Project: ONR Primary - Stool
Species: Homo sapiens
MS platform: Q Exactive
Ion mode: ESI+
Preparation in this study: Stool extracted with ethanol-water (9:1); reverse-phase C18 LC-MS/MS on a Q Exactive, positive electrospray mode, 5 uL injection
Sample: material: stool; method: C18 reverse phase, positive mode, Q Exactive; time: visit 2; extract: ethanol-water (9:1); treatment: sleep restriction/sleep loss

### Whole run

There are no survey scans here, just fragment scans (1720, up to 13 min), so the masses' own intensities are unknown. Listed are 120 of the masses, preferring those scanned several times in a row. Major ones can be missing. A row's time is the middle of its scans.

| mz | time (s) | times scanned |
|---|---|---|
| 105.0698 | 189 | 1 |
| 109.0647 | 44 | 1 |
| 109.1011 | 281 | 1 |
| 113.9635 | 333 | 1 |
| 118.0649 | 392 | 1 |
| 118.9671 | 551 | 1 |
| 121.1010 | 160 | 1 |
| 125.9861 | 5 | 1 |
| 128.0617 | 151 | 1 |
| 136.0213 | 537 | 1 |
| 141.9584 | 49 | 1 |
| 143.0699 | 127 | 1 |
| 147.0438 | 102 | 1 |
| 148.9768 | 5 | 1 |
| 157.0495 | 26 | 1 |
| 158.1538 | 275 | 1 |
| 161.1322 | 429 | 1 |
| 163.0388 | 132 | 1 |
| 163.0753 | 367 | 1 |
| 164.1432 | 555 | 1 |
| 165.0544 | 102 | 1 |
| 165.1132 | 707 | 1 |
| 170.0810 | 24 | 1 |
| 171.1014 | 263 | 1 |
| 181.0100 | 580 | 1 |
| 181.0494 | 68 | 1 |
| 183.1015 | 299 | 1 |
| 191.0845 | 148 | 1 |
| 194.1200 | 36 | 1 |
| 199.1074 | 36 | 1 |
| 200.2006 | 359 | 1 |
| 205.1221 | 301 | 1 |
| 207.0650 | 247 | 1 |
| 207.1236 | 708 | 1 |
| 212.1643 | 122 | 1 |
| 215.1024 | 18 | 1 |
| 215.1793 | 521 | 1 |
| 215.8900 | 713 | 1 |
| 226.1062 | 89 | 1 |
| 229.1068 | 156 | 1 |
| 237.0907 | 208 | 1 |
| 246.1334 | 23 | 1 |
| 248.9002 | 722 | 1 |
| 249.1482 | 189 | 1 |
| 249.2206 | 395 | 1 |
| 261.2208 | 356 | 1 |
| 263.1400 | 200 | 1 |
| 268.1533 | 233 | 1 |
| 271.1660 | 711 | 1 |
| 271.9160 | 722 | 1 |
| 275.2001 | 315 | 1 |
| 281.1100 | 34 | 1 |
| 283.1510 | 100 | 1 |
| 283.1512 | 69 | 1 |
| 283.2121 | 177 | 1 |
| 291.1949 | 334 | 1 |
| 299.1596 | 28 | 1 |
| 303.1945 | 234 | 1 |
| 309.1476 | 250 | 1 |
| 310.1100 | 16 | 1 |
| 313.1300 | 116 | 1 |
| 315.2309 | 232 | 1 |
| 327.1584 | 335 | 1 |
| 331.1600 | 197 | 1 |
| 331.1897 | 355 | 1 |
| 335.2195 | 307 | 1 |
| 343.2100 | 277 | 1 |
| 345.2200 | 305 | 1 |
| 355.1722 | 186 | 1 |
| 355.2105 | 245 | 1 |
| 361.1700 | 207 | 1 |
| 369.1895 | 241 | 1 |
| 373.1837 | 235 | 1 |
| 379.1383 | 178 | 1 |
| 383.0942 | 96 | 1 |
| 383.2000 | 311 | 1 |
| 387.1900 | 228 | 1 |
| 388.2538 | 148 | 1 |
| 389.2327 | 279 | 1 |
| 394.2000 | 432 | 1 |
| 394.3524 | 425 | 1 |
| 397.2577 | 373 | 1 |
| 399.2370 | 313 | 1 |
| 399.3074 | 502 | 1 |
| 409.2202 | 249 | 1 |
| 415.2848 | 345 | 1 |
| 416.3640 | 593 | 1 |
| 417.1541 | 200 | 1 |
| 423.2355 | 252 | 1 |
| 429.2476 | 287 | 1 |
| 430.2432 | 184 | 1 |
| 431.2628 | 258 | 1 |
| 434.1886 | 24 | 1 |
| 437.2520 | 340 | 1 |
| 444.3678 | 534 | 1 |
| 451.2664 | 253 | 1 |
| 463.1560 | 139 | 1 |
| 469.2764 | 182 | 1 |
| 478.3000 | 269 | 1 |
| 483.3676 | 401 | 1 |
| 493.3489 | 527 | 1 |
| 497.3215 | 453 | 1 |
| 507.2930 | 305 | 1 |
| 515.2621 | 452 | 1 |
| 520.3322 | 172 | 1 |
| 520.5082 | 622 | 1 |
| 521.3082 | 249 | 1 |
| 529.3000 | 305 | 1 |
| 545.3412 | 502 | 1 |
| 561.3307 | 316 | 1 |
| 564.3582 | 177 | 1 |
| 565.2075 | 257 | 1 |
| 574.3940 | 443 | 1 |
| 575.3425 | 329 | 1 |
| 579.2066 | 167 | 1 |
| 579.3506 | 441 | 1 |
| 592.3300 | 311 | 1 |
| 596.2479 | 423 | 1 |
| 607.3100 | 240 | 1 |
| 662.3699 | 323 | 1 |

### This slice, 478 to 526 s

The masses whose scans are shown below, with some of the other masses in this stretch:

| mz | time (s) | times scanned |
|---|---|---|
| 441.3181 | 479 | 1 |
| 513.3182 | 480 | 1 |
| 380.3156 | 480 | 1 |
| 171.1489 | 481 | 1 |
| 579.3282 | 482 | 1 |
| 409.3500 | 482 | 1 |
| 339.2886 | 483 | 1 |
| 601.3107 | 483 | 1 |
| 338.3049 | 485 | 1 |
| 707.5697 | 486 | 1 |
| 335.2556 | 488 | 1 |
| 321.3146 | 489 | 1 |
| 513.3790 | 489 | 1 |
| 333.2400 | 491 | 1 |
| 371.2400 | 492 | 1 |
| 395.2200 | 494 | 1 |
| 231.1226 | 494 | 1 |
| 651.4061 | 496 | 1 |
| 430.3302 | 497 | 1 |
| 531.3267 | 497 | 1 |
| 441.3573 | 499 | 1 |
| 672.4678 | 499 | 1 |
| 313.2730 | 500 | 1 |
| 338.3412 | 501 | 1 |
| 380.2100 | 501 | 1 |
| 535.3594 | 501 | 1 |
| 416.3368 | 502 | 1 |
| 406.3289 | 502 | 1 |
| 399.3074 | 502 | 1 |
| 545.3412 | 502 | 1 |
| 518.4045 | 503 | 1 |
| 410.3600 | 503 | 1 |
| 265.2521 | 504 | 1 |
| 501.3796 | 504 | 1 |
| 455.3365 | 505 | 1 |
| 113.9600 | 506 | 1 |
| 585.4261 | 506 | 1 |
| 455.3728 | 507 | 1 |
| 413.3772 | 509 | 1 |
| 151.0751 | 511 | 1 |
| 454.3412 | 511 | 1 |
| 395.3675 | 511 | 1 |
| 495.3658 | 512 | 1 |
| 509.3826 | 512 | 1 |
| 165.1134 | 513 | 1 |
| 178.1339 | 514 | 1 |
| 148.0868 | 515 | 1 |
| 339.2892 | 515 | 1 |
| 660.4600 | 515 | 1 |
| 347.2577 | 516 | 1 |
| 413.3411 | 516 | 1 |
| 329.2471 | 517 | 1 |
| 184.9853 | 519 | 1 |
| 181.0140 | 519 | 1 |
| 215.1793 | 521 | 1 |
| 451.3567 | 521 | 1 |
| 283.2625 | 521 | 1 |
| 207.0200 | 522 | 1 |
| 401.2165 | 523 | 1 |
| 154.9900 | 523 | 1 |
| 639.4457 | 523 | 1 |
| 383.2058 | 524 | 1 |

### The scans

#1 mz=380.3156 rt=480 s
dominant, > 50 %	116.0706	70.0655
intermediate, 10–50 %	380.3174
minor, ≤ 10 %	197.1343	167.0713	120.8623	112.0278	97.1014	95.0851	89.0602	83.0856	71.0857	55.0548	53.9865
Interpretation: Tentatively the lipid FA 18:2 amide of valine (C23H41NO3, [M+H]+). Confidence 0.58.
Peak formulas, by exact mass: 70.0655: C4H8N+; 116.0706: C5H10NO2+; 380.3174: precursor

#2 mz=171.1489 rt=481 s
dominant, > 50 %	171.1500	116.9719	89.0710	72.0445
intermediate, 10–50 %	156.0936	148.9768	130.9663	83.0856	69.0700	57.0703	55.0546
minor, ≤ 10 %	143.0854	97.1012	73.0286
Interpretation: C9H19N2O+; most likely C9H18N2O as [M+H]+. No structure assigned. Confidence 0.94.
Structure candidates for C9H18N2O [M+H]+, most likely first: 3-Cyclohexyl-1,1-dimethylurea, CN(C)C(=O)NC1CCCCC1 45%; not listed 55%
Peak formulas, by exact mass: 55.0546: C4H7+; 57.0703: C4H9+; 69.0700: C5H9+; 72.0445: C3H6NO+ loss of C6H13N; 83.0856: C6H11+ loss of C3H8N2O; 89.0710: C3H9N2O+ loss of C6H10; 97.1012: C7H13+ loss of C2H6N2O; 171.1500: precursor

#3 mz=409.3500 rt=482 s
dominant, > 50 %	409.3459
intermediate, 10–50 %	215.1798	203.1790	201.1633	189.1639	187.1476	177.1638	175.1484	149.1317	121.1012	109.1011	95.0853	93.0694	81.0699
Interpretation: Small ions: 121.1012 C9H13+, 109.1011 C8H13+, 95.0853 C7H11+, 93.0694 C7H9+, 81.0699 C6H9+. Formula: undetermined. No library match.

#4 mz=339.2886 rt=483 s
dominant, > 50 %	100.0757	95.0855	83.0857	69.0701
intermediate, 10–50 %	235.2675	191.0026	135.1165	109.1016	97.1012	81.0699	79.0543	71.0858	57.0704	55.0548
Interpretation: The ion is C21H39O3+. Confidence 0.99.
Peak formulas, by exact mass: 55.0548: C4H7+; 57.0704: C4H9+; 69.0701: C5H9+; 71.0858: C5H11+; 79.0543: C6H7+; 81.0699: C6H9+; 83.0857: C6H11+; 95.0855: C7H11+; 97.1012: C7H13+; 109.1016: C8H13+; 135.1165: C10H15+

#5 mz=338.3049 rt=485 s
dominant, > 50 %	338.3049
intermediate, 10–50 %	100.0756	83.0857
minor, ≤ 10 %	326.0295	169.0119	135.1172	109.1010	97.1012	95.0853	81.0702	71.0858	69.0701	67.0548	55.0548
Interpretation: [M+H-H2O]+ of C21H41NO3; a weak lead is N-Stearoyl alanine, CCCCCCCCCCCCCCCCCC(=O)NC(C)C(=O)O or something close to it. Confidence 0.64.
Peak formulas, by exact mass: 55.0548: C4H7+; 67.0548: C5H7+; 69.0701: C5H9+; 71.0858: C5H11+; 81.0702: C6H9+; 83.0857: C6H11+; 95.0853: C7H11+; 97.1012: C7H13+; 100.0756: C5H10NO+; 109.1010: C8H13+; 135.1172: C10H15+; 338.3049: precursor

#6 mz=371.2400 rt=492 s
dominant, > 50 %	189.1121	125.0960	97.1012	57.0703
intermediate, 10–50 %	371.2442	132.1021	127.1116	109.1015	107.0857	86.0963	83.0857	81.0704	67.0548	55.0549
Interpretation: Small ions: 132.1021 C6H14NO2+, 127.1116 C8H15O+, 125.0960 C8H13O+, 109.1015 C8H13+, 107.0857 C8H11+, 97.1012 C7H13+, 86.0963 C5H12N+, 83.0857 C6H11+, 81.0704 C6H9+, 67.0548 C5H7+, 57.0703 C4H9+. Often a marker: 86.0963 (leucine or isoleucine immonium); isomers are possible. Formula: undetermined. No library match.

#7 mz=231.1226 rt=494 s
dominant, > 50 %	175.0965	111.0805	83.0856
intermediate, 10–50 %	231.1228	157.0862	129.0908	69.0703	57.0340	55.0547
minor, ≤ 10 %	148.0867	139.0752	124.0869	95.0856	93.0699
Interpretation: The ion is C11H19O5+. Confidence 0.99.
Structure candidates for C11H18O5 [M+H]+, most likely first: 8-(oxiran-2-ylmethoxy)-8-oxooctanoic acid, O=C(O)CCCCCCC(=O)OCC1CO1 24%; O=C1CCCCCCC(=O)OC(CO)CO1 (in silico) 3%; not listed 73%
Peak formulas, by exact mass: 55.0547: C4H7+; 57.0340: C3H5O+; 69.0703: C5H9+; 83.0856: C6H11+; 93.0699: C7H9+; 95.0856: C7H11+; 111.0805: C7H11O+; 129.0908: C7H13O2+; 139.0752: C8H11O2+ loss of C3H8O3; 157.0862: C8H13O3+ loss of C3H6O2; 175.0965: C8H15O4+ loss of C3H4O; 231.1228: precursor

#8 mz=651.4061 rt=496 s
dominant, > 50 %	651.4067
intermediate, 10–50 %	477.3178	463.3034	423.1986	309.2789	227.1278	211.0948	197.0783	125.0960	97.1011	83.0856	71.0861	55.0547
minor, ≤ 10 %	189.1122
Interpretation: Best ion formula, uncertain: C32H55N6O8+. The call may need more than this one scan. Confidence 0.74.
Peak formulas, by exact mass: 55.0547: C4H7+; 71.0861: C5H11+; 83.0856: C6H11+; 97.1011: C7H13+; 125.0960: C8H13O+; 189.1122: C9H17O4+; 197.0783: C6H9N6O2+; 211.0948: C9H13N3O3+•; 227.1278: C12H19O4+; 309.2789: C20H37O2+; 423.1986: C18H27N6O6+; 463.3034: C23H39N6O4+; 651.4067: precursor

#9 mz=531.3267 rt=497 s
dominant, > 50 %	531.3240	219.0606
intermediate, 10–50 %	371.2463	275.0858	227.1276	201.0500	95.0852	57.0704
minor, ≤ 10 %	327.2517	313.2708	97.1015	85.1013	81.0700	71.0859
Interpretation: Small ions: 97.1015 C7H13+, 95.0852 C7H11+, 85.1013 C6H13+, 81.0700 C6H9+, 71.0859 C5H11+, 57.0704 C4H9+. Formula: undetermined. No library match.

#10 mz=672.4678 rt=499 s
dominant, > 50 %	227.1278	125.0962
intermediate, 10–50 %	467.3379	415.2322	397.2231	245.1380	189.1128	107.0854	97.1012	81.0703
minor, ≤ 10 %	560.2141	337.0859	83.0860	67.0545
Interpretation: Best ion formula, uncertain: C36H66NO10+.
Peak formulas, by exact mass: 67.0545: C5H7+; 81.0703: C6H9+; 83.0860: C6H11+; 97.1012: C7H13+; 107.0854: C8H11+; 125.0962: C8H13O+; 189.1128: C9H17O4+; 227.1278: C12H19O4+; 245.1380: C12H21O5+; 397.2231: C21H33O7+; 415.2322: C21H35O8+; 467.3379: C27H47O6+

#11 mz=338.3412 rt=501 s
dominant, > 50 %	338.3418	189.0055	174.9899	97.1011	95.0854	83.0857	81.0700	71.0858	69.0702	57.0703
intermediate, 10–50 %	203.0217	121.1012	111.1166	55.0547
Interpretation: Probably FA 22:1 amide, C22H43NO, as [M+H]+. Confidence 0.81.
Peak formulas, by exact mass: 55.0547: C4H7+; 57.0703: C4H9+; 69.0702: C5H9+; 71.0858: C5H11+; 81.0700: C6H9+; 83.0857: C6H11+; 95.0854: C7H11+; 97.1011: C7H13+; 111.1166: C8H15+; 121.1012: C9H13+; 338.3418: precursor

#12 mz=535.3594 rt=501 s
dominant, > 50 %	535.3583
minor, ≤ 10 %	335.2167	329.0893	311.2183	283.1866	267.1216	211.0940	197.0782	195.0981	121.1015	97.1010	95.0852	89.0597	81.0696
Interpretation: Small ions: 121.1015 C9H13+, 97.1010 C7H13+, 95.0852 C7H11+, 89.0597 C4H9O2+, 81.0696 C6H9+. Often a marker: 89.0597 (polyethylene glycol unit); isomers are possible. Formula: undetermined. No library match.

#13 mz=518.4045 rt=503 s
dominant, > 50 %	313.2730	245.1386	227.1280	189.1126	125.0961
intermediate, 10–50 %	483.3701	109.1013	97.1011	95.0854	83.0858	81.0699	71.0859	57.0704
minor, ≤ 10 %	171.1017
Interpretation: Best ion formula, uncertain: C28H56NO7+.
Peak formulas, by exact mass: 57.0704: C4H9+; 71.0859: C5H11+; 81.0699: C6H9+; 83.0858: C6H11+; 95.0854: C7H11+; 97.1011: C7H13+; 109.1013: C8H13+; 125.0961: C8H13O+; 171.1017: C9H15O3+; 189.1126: C9H17O4+; 227.1280: C12H19O4+; 245.1386: C12H21O5+; 313.2730: C19H37O3+

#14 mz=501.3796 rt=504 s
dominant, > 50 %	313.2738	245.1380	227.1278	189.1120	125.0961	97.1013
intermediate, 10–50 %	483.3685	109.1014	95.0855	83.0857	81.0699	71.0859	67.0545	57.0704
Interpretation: Best ion formula, uncertain: C28H53O7+.
Peak formulas, by exact mass: 57.0704: C4H9+; 67.0545: C5H7+; 71.0859: C5H11+; 81.0699: C6H9+; 83.0857: C6H11+; 95.0855: C7H11+; 97.1013: C7H13+; 109.1014: C8H13+; 125.0961: C8H13O+; 189.1120: C9H17O4+; 227.1278: C12H19O4+; 245.1380: C12H21O5+; 313.2738: C19H37O3+; 483.3685: C28H51O6+ loss of H2O

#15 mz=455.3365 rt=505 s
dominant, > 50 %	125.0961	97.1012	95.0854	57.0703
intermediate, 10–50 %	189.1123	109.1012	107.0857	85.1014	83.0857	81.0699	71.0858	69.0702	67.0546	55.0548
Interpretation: Candidate ion formulas, none certain: C26H47O6+ 0.85. The first would be C26H46O6 as [M+H]+. If C26H47O6+: peaks explained: 189.1123 C9H17O4+, 125.0961 C8H13O+, 109.1012 C8H13+, 107.0857 C8H11+, 97.1012 C7H13+, 95.0854 C7H11+, 85.1014 C6H13+, 83.0857 C6H11+, 81.0699 C6H9+, 71.0858 C5H11+, 69.0702 C5H9+, 67.0546 C5H7+, 57.0703 C4H9+, 55.0548 C4H7+. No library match. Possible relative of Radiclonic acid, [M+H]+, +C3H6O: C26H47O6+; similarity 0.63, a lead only.

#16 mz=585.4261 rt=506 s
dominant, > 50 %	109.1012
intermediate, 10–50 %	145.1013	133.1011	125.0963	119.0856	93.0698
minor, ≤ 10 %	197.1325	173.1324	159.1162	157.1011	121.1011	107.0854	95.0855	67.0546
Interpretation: [M+H]+ of C40H56O3; a weak lead is Antheraxanthin, CC(C=CC=C(C)C=CC1=C(C)CC(O)CC1(C)C)=CC=CC=C(C)C=CC=C(C)C=CC12OC1(C)CC(O)CC2(C)C or something close to it. Confidence 0.64. Likely class: Prenol lipids.
Peak formulas, by exact mass: 67.0546: C5H7+; 93.0698: C7H9+; 95.0855: C7H11+; 107.0854: C8H11+; 109.1012: C8H13+; 119.0856: C9H11+; 121.1011: C9H13+; 125.0963: C8H13O+; 133.1011: C10H13+; 145.1013: C11H13+; 157.1011: C12H13+; 159.1162: C12H15+; 173.1324: C13H17+; 197.1325: C15H17+

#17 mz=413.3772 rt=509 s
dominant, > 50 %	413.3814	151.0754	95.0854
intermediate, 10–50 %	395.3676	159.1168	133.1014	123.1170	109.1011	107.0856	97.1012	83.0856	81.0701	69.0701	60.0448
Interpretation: Losses from the precursor: H2O to 395.3676. Small ions: 159.1168 C12H15+, 151.0754 C9H11O2+, 133.1014 C10H13+, 123.1170 C9H15+, 109.1011 C8H13+, 107.0856 C8H11+, 97.1012 C7H13+, 95.0854 C7H11+, 83.0856 C6H11+, 81.0701 C6H9+, 69.0701 C5H9+, 60.0448 C2H6NO+. Formula: undetermined. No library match.

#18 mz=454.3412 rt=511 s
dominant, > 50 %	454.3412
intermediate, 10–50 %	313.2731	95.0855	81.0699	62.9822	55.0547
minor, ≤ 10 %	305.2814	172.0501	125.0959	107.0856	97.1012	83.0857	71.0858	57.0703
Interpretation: Small ions: 125.0959 C8H13O+, 107.0856 C8H11+, 97.1012 C7H13+, 95.0855 C7H11+, 83.0857 C6H11+, 81.0699 C6H9+, 71.0858 C5H11+, 57.0703 C4H9+, 55.0547 C4H7+. Formula: undetermined. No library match.

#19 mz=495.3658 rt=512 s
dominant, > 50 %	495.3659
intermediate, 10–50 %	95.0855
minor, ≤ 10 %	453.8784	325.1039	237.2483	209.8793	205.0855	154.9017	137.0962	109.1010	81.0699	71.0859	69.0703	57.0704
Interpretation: Small ions: 137.0962 C9H13O+, 109.1010 C8H13+, 95.0855 C7H11+, 81.0699 C6H9+, 71.0859 C5H11+, 69.0703 C5H9+, 57.0704 C4H9+. Candidate ion formulas, none certain: C29H51O6+ 0.35. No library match.

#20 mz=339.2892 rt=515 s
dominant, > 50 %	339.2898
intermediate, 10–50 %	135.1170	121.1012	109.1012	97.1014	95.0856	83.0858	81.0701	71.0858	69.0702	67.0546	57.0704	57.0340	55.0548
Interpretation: C21H39O3+; most likely C21H40O4 as [M+H-H2O]+. No structure assigned. Confidence 0.97. Likely class: Glycerolipids.
Peak formulas, by exact mass: 55.0548: C4H7+; 57.0340: C3H5O+; 57.0704: C4H9+; 67.0546: C5H7+; 69.0702: C5H9+; 71.0858: C5H11+; 81.0701: C6H9+; 83.0858: C6H11+; 95.0856: C7H11+; 97.1014: C7H13+; 109.1012: C8H13+; 121.1012: C9H13+; 135.1170: C10H15+; 339.2898: precursor

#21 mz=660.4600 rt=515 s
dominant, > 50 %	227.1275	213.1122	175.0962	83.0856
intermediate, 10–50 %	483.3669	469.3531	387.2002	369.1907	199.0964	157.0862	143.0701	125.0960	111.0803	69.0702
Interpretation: Candidate ion formulas, none certain: C35H67NO8P+ 0.57. The first would be C35H66NO8P as [M+H]+. If C35H67NO8P+: peaks explained: 227.1275 C12H19O4+, 213.1122 C11H17O4+, 199.0964 C10H15O4+, 175.0962 C8H15O4+, 157.0862 C8H13O3+, 143.0701 C7H11O3+, 125.0960 C8H13O+, 111.0803 C7H11O+, 83.0856 C6H11+, 69.0702 C5H9+. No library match.

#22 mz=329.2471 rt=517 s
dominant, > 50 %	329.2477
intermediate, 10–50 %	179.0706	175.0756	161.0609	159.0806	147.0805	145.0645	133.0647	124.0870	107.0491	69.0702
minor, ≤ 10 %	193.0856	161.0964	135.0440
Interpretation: [M+H-H2O]+ of C22H34O3; a weak lead is Ginkgolic acid, CCCCCCC=CCCCCCCCc1cccc(O)c1C(=O)O or something close to it. Confidence 0.54.
Peak formulas, by exact mass: 69.0702: C5H9+; 107.0491: C7H7O+; 133.0647: C9H9O+; 135.0440: C8H7O2+; 145.0645: C10H9O+; 147.0805: C10H11O+; 159.0806: C11H11O+; 161.0964: C11H13O+; 175.0756: C11H11O2+; 329.2477: precursor

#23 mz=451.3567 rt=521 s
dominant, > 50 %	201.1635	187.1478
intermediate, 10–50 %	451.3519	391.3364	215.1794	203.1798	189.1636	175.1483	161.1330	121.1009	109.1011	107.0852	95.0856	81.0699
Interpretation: Putatively methyl betulonate (C31H48O3, [M+H-H2O]+): C=C(C)C1CCC2(C(=O)OC)CCC3(C)C(CCC4C5(C)CCC(=O)C(C)(C)C5CCC43C)C12.
Peak formulas, by exact mass: 81.0699: C6H9+; 95.0856: C7H11+; 107.0852: C8H11+; 109.1011: C8H13+; 121.1009: C9H13+; 161.1330: C12H17+; 175.1483: C13H19+; 187.1478: C14H19+; 189.1636: C14H21+; 201.1635: C15H21+; 203.1798: C15H23+; 215.1794: C16H23+; 391.3364: C29H43+ loss of C2H4O2; 451.3519: precursor

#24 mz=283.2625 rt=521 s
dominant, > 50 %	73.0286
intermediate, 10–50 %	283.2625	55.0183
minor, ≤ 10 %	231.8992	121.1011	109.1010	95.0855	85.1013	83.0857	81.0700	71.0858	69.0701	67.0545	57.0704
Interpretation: C18H35O2+; most likely C18H34O2 as [M+H]+. No structure assigned. Confidence 0.86. Likely class: Fatty Acyls.
Peak formulas, by exact mass: 55.0183: C3H3O+; 57.0704: C4H9+; 69.0701: C5H9+; 71.0858: C5H11+; 73.0286: C3H5O2+; 81.0700: C6H9+; 83.0857: C6H11+; 95.0855: C7H11+; 121.1011: C9H13+; 283.2625: precursor

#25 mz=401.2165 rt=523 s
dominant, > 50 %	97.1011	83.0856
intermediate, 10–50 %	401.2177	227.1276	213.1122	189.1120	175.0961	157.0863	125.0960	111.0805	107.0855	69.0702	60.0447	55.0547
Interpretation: Best ion formula, uncertain: C20H33O8+. Confidence 0.70.
Peak formulas, by exact mass: 55.0547: C4H7+; 69.0702: C5H9+; 83.0856: C6H11+; 97.1011: C7H13+; 107.0855: C8H11+; 111.0805: C7H11O+; 125.0960: C8H13O+; 157.0863: C8H13O3+; 175.0961: C8H15O4+; 189.1120: C9H17O4+; 213.1122: C11H17O4+; 227.1276: C12H19O4+; 401.2177: precursor

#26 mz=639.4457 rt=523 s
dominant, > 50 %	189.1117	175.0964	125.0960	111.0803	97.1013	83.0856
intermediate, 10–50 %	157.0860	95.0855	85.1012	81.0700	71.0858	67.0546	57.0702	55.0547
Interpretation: Best ion formula, uncertain: C36H63O9+.
Peak formulas, by exact mass: 55.0547: C4H7+; 57.0702: C4H9+; 67.0546: C5H7+; 71.0858: C5H11+; 81.0700: C6H9+; 83.0856: C6H11+; 85.1012: C6H13+; 95.0855: C7H11+; 97.1013: C7H13+; 111.0803: C7H11O+; 125.0960: C8H13O+; 157.0860: C8H13O3+; 175.0964: C8H15O4+; 189.1117: C9H17O4+

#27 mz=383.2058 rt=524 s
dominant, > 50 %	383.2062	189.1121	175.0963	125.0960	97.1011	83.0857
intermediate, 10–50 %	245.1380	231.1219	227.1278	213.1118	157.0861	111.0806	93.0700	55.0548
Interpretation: Candidate ion formulas, none certain: C20H31O7+ 0.81. If C20H31O7+: fragment formulas: 245.1380 C12H21O5+, 231.1219 C11H19O5+, 227.1278 C12H19O4+, 213.1118 C11H17O4+, 189.1121 C9H17O4+, 175.0963 C8H15O4+, 157.0861 C8H13O3+, 125.0960 C8H13O+, 111.0806 C7H11O+, 97.1011 C7H13+, 93.0700 C7H9+, 83.0857 C6H11+, 55.0548 C4H7+. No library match.

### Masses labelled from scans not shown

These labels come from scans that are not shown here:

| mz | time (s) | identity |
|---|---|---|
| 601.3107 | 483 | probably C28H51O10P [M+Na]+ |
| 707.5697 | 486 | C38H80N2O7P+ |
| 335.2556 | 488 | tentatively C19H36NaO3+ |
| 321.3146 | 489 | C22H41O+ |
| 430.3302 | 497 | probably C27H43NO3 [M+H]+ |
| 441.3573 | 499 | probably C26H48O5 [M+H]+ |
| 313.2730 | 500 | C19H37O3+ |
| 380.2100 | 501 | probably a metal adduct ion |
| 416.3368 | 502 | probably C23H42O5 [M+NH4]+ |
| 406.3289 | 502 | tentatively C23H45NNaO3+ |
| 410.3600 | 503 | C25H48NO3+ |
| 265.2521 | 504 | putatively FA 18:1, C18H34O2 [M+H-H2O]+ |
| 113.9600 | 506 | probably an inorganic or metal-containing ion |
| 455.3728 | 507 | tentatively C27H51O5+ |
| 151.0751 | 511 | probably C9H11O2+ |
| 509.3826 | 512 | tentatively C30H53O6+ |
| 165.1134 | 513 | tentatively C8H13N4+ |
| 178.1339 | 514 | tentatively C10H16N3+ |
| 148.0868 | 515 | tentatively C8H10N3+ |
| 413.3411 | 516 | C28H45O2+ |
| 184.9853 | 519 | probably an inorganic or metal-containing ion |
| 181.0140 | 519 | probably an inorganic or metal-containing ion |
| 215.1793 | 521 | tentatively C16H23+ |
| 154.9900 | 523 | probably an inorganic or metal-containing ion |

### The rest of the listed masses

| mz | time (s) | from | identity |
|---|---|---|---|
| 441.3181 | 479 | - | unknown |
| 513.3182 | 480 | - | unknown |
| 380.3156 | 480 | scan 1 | tentatively FA 18:2 amide of valine, C23H41NO3 [M+H]+ |
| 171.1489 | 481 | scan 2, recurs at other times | probably C9H18N2O [M+H]+ (perhaps background, or a peak's tail) |
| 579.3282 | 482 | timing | probably [M+H]+ of the molecule that gives 601.3107 (C28H51O10P) |
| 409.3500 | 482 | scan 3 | unknown |
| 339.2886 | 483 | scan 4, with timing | probably [M+H-NH3]+ of the molecule that gives 338.3049 (tentatively N-Stearoyl alanine or an isomer) |
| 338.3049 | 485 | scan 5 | tentatively N-Stearoyl alanine or an isomer, C21H41NO3 [M+H-H2O]+ |
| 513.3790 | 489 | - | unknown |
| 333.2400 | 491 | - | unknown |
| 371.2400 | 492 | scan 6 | unknown |
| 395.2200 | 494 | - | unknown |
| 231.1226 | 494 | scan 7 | C11H19O5+ |
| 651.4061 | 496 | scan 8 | tentatively C32H55N6O8+ |
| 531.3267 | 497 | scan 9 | unknown |
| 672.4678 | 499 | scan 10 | tentatively C36H66NO10+ |
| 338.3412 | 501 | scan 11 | likely FA 22:1 amide, C22H43NO [M+H]+, usually a lab contaminant |
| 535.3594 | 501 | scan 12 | unknown |
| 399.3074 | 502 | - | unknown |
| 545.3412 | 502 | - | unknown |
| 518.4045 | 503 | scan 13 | tentatively C28H56NO7+ |
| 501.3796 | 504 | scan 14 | tentatively C28H53O7+ |
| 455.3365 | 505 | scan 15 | unknown |
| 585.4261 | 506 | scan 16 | tentatively Antheraxanthin or an isomer, C40H56O3 [M+H]+ |
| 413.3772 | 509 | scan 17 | unknown |
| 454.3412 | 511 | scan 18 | unknown |
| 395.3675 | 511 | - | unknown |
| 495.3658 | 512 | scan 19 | unknown |
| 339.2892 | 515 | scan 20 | probably C21H40O4 [M+H-H2O]+ |
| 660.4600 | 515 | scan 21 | unknown |
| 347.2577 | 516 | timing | probably [M+H]+ of the molecule that gives 329.2471 (tentatively Ginkgolic acid or an isomer) |
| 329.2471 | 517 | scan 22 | tentatively Ginkgolic acid or an isomer, C22H34O3 [M+H-H2O]+ |
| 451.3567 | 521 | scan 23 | putatively methyl betulonate, C31H48O3 [M+H-H2O]+ |
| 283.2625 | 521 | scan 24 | probably C18H34O2 [M+H]+ |
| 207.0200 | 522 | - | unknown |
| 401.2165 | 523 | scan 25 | tentatively C20H33O8+ |
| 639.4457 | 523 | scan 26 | tentatively C36H63O9+ |
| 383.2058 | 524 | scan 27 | unknown |

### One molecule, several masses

- At 483 s, 2 masses probably come from one molecule, C28H51O10P: 601.3107 [M+Na]+ and 579.3282 [M+H]+.
- At 485 s, 2 masses probably come from one molecule, tentatively N-Stearoyl alanine or an isomer (C21H41NO3): 338.3049 [M+H-H2O]+ and 339.2886 [M+H-NH3]+.
- At 517 s, 2 masses probably come from one molecule, tentatively Ginkgolic acid or an isomer (C22H34O3): 329.2471 [M+H-H2O]+ and 347.2577 [M+H]+.